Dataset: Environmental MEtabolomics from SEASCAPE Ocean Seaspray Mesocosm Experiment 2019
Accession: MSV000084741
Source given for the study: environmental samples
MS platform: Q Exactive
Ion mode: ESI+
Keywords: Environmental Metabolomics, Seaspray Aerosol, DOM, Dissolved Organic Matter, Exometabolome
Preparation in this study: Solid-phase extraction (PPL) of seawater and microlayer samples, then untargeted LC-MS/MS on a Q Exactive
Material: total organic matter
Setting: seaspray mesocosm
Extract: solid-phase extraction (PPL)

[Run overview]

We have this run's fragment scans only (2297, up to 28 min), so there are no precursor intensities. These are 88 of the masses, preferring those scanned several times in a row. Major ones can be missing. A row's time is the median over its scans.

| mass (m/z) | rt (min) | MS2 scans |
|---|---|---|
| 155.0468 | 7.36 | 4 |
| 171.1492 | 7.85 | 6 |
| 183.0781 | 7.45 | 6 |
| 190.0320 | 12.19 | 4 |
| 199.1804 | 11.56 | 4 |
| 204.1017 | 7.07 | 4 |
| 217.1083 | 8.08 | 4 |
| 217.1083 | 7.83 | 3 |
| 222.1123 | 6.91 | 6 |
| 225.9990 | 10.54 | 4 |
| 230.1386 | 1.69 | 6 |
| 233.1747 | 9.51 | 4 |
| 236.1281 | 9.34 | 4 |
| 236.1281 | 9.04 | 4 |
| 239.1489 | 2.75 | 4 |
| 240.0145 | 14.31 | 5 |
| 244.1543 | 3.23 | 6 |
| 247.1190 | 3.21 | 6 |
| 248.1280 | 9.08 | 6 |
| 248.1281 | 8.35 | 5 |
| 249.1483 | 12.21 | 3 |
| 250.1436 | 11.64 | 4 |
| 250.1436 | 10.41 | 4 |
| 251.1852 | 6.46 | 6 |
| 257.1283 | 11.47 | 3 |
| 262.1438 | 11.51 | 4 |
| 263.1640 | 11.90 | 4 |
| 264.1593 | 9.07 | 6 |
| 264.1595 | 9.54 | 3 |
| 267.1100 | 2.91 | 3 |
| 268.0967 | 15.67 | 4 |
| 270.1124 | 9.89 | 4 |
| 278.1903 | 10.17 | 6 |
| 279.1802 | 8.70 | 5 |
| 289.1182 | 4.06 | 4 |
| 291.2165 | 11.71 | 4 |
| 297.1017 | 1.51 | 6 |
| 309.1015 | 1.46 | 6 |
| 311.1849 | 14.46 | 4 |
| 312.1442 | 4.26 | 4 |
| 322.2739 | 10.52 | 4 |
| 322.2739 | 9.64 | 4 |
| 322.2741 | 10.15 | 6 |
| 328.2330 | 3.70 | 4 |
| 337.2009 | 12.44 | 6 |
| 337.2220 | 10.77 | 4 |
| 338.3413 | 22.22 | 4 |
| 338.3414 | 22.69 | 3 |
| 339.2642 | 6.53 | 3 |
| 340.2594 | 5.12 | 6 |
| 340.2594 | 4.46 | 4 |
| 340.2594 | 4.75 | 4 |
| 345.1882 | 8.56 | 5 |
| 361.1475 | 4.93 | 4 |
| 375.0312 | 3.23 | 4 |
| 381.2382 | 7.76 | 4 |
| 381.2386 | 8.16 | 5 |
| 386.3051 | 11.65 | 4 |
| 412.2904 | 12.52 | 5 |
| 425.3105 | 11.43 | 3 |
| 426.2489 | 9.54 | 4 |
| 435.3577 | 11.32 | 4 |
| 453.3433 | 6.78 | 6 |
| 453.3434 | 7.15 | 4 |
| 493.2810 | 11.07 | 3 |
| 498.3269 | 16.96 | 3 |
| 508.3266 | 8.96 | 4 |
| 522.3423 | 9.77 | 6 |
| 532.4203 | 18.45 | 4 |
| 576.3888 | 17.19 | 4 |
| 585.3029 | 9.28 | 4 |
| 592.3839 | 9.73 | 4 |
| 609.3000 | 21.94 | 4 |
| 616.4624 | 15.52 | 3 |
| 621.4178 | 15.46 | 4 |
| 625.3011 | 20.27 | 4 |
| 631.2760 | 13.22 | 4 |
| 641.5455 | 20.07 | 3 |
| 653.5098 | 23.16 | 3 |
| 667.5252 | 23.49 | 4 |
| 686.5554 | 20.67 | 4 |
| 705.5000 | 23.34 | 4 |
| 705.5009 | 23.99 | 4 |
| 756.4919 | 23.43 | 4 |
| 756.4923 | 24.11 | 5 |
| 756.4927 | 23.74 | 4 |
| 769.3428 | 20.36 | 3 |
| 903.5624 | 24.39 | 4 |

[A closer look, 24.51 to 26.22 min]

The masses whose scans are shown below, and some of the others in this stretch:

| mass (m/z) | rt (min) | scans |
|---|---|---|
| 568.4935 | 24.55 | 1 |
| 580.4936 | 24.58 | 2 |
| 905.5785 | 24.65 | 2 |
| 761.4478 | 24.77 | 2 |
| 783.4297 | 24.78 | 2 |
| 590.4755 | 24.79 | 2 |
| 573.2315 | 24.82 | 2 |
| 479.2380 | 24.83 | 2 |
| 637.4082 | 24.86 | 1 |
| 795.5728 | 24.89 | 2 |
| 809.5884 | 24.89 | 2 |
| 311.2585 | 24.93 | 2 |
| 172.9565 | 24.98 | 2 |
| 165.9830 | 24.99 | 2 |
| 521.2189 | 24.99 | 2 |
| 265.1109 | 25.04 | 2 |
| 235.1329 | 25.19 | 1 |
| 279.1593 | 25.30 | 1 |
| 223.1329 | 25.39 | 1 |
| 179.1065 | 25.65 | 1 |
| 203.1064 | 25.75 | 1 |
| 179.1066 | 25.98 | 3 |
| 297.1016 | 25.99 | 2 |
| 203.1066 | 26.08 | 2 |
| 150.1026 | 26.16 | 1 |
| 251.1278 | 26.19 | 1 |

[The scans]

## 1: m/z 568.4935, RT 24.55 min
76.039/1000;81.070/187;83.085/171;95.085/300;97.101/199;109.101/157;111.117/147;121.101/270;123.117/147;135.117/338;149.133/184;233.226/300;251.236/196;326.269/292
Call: Composition C34H66NO5+; not identified further. Confidence 1.00.
Peak assignments: m/z 326.269 C19H36NO3+; m/z 251.236 C17H31O+; m/z 233.226 C17H29+; m/z 149.133 C11H17+; m/z 135.117 C10H15+; m/z 123.117 C9H15+; m/z 121.101 C9H13+; m/z 111.117 C8H15+; m/z 109.101 C8H13+; m/z 97.101 C7H13+; m/z 95.085 C7H11+; m/z 83.085 C6H11+; m/z 81.070 C6H9+; m/z 76.039 C2H6NO2+

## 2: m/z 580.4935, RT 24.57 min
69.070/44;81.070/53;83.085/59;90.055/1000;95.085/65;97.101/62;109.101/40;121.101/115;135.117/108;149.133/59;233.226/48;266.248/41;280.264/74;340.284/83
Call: Composition C35H66NO5+; not identified further. Confidence 1.00.
Peak assignments: m/z 340.284 C20H38NO3+; m/z 280.264 C18H34NO+; m/z 266.248 C17H32NO+; m/z 233.226 C17H29+; m/z 149.133 C11H17+; m/z 135.117 C10H15+; m/z 121.101 C9H13+; m/z 97.101 C7H13+; m/z 95.085 C7H11+; m/z 90.055 C3H8NO2+; m/z 83.085 C6H11+; m/z 81.070 C6H9+; m/z 69.070 C5H9+

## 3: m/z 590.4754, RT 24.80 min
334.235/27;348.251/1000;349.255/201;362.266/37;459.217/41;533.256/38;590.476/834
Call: Ion C34H65NNaO5+, likely [M+Na]+ of C34H65NO5; structure open. Confidence 0.99. Class: Carboxylic acids and derivatives.
Peak assignments: m/z 590.476 C34H65NNaO5+ precursor; m/z 348.251 C19H35NNaO3+

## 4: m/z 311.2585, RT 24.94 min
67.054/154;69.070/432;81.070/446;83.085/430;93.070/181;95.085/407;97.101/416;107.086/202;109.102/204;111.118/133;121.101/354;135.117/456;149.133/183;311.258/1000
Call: Composition C19H35O3+; not identified further. Confidence 1.00.
Peak assignments: m/z 311.258 C19H35O3+ precursor; m/z 135.117 C10H15+; m/z 121.101 C9H13+; m/z 111.118 C8H15+; m/z 109.102 C8H13+; m/z 107.086 C8H11+; m/z 97.101 C7H13+; m/z 95.085 C7H11+; m/z 93.070 C7H9+; m/z 83.085 C6H11+; m/z 81.070 C6H9+; m/z 69.070 C5H9+; m/z 67.054 C5H7+

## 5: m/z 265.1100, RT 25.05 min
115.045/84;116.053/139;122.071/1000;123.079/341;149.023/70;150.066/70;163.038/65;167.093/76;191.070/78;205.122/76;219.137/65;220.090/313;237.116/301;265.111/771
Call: Mass differences fit CO to 237.116. Low-mass fragments fit 122.071 C6H8N3+.

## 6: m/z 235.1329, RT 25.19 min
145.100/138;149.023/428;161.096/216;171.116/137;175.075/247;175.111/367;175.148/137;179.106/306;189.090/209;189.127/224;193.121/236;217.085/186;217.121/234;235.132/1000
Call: Composition C14H19O3+; not identified further. Confidence 1.00.
Peak assignments: m/z 235.132 C14H19O3+ precursor; m/z 217.121 C14H17O2+ (H2O lost); m/z 189.127 C13H17O+ (CH2O2 lost); m/z 179.106 C11H15O2+ (C3H4O lost); m/z 175.111 C12H15O+ (C2H4O2 lost); m/z 175.075 C11H11O2+ (C3H8O lost); m/z 171.116 C13H15+ (CH2O2 + H2O lost); m/z 161.096 C11H13O+ (C3H6O2 lost); m/z 149.023 C8H5O3+ (C6H14 lost); m/z 145.100 C11H13+ (C3H6O3 lost)

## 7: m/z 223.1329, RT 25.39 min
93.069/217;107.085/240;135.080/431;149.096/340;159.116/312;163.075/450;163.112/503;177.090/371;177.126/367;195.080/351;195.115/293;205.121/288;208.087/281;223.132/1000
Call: Composition C13H19O3+; not identified further. Confidence 0.99.
Peak assignments: m/z 223.132 C13H19O3+ precursor; m/z 205.121 C13H17O2+ (H2O lost); m/z 177.126 C12H17O+ (CH2O2 lost); m/z 163.112 C11H15O+ (C2H4O2 lost); m/z 163.075 C10H11O2+ (C3H8O lost); m/z 159.116 C12H15+ (CH2O2 + H2O lost); m/z 149.096 C10H13O+ (C3H6O2 lost); m/z 135.080 C9H11O+ (C4H8O2 lost); m/z 107.085 C8H11+; m/z 93.069 C7H9+

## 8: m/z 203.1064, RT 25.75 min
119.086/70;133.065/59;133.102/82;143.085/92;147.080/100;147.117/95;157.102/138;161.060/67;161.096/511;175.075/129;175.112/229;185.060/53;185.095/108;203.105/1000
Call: Composition C13H15O2+; not identified further. Confidence 1.00.
Peak assignments: m/z 203.105 C13H15O2+ precursor; m/z 185.095 C13H13O+ (H2O lost); m/z 175.112 C12H15O+ (CO lost); m/z 175.075 C11H11O2+ (C2H4 lost); m/z 161.096 C11H13O+ (C2H2O lost); m/z 161.060 C10H9O2+ (C3H6 lost); m/z 157.102 C12H13+ (CH2O2 lost); m/z 147.117 C11H15+ (C2O2 lost); m/z 147.080 C10H11O+ (C3H4O lost); m/z 143.085 C11H11+ (C2H4O2 lost); m/z 133.102 C10H13+ (C3H2O2 lost); m/z 133.065 C9H9O+ (C4H6O lost); m/z 119.086 C9H11+ (C4H4O2 lost)

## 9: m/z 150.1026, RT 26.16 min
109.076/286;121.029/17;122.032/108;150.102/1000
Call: Composition C8H12N3+; not identified further. Confidence 0.99.
Peak assignments: m/z 150.102 C8H12N3+ precursor; m/z 109.076 C6H9N2+ (C2H3N lost)

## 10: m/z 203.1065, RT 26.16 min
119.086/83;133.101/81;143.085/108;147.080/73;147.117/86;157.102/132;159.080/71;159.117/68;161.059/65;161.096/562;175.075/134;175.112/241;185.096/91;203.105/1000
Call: Composition C13H15O2+; not identified further. Confidence 1.00.
Peak assignments: m/z 203.105 C13H15O2+ precursor; m/z 185.096 C13H13O+ (H2O lost); m/z 175.112 C12H15O+ (CO lost); m/z 175.075 C11H11O2+ (C2H4 lost); m/z 161.096 C11H13O+ (C2H2O lost); m/z 161.059 C10H9O2+ (C3H6 lost); m/z 159.117 C12H15+ (CO2 lost); m/z 159.080 C11H11O+ (C2H4O lost); m/z 157.102 C12H13+ (CH2O2 lost); m/z 147.117 C11H15+ (C2O2 lost); m/z 147.080 C10H11O+ (C3H4O lost); m/z 143.085 C11H11+ (C2H4O2 lost); m/z 133.101 C10H13+ (C3H2O2 lost); m/z 119.086 C9H11+ (C4H4O2 lost)

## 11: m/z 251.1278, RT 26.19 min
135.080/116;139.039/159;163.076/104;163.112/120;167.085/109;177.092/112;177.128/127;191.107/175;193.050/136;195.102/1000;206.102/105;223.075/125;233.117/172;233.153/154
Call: Composition C14H19O4+; not identified further. Confidence 0.99.
Peak assignments: m/z 233.117 C14H17O3+ (H2O lost); m/z 195.102 C11H15O3+ (C3H4O lost); m/z 193.050 C10H9O4+ (C4H10 lost); m/z 191.107 C12H15O2+ (C2H4O2 lost); m/z 177.128 C12H17O+ (C2H2O3 lost); m/z 167.085 C13H11+; m/z 163.112 C11H15O+ (C3H4O3 lost); m/z 163.076 C10H11O2+ (C4H8O2 lost); m/z 139.039 C7H7O3+; m/z 135.080 C9H11O+

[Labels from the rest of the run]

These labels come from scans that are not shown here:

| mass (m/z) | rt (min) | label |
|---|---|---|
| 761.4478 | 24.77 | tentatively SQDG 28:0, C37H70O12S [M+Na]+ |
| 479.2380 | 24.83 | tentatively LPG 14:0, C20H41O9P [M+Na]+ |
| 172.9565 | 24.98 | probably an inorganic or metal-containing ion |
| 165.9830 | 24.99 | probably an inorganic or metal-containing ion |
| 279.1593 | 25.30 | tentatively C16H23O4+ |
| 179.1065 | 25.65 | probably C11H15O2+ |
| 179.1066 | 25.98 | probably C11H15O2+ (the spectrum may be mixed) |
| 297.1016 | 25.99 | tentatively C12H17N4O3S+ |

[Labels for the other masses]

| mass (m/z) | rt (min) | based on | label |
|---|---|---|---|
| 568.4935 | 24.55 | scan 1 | C34H66NO5+ |
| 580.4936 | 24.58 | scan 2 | C35H66NO5+ |
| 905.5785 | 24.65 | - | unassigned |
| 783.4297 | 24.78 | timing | probably [M+2Na-H]+ of the molecule that gives 761.4478 (tentatively SQDG 28:0) |
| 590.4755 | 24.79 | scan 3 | probably C34H65NO5 [M+Na]+ |
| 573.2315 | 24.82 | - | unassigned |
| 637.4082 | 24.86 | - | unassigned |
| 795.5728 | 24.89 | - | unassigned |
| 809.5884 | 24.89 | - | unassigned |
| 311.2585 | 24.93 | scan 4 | C19H35O3+ |
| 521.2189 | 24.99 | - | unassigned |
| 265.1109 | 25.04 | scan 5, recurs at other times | unassigned (perhaps background, or a peak's tail) |
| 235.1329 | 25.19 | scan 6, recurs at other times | C14H19O3+ (perhaps background, or a peak's tail) |
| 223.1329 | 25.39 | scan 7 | C13H19O3+ |
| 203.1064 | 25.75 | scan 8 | C13H15O2+ |
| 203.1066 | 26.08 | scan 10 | C13H15O2+ |
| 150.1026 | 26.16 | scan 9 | C8H12N3+ |
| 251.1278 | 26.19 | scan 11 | C14H19O4+ |

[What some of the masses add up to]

- At 24.77 min, 2 masses probably come from one molecule, tentatively SQDG 28:0 (C37H70O12S): 761.4478 [M+Na]+ and 783.4297 [M+2Na-H]+.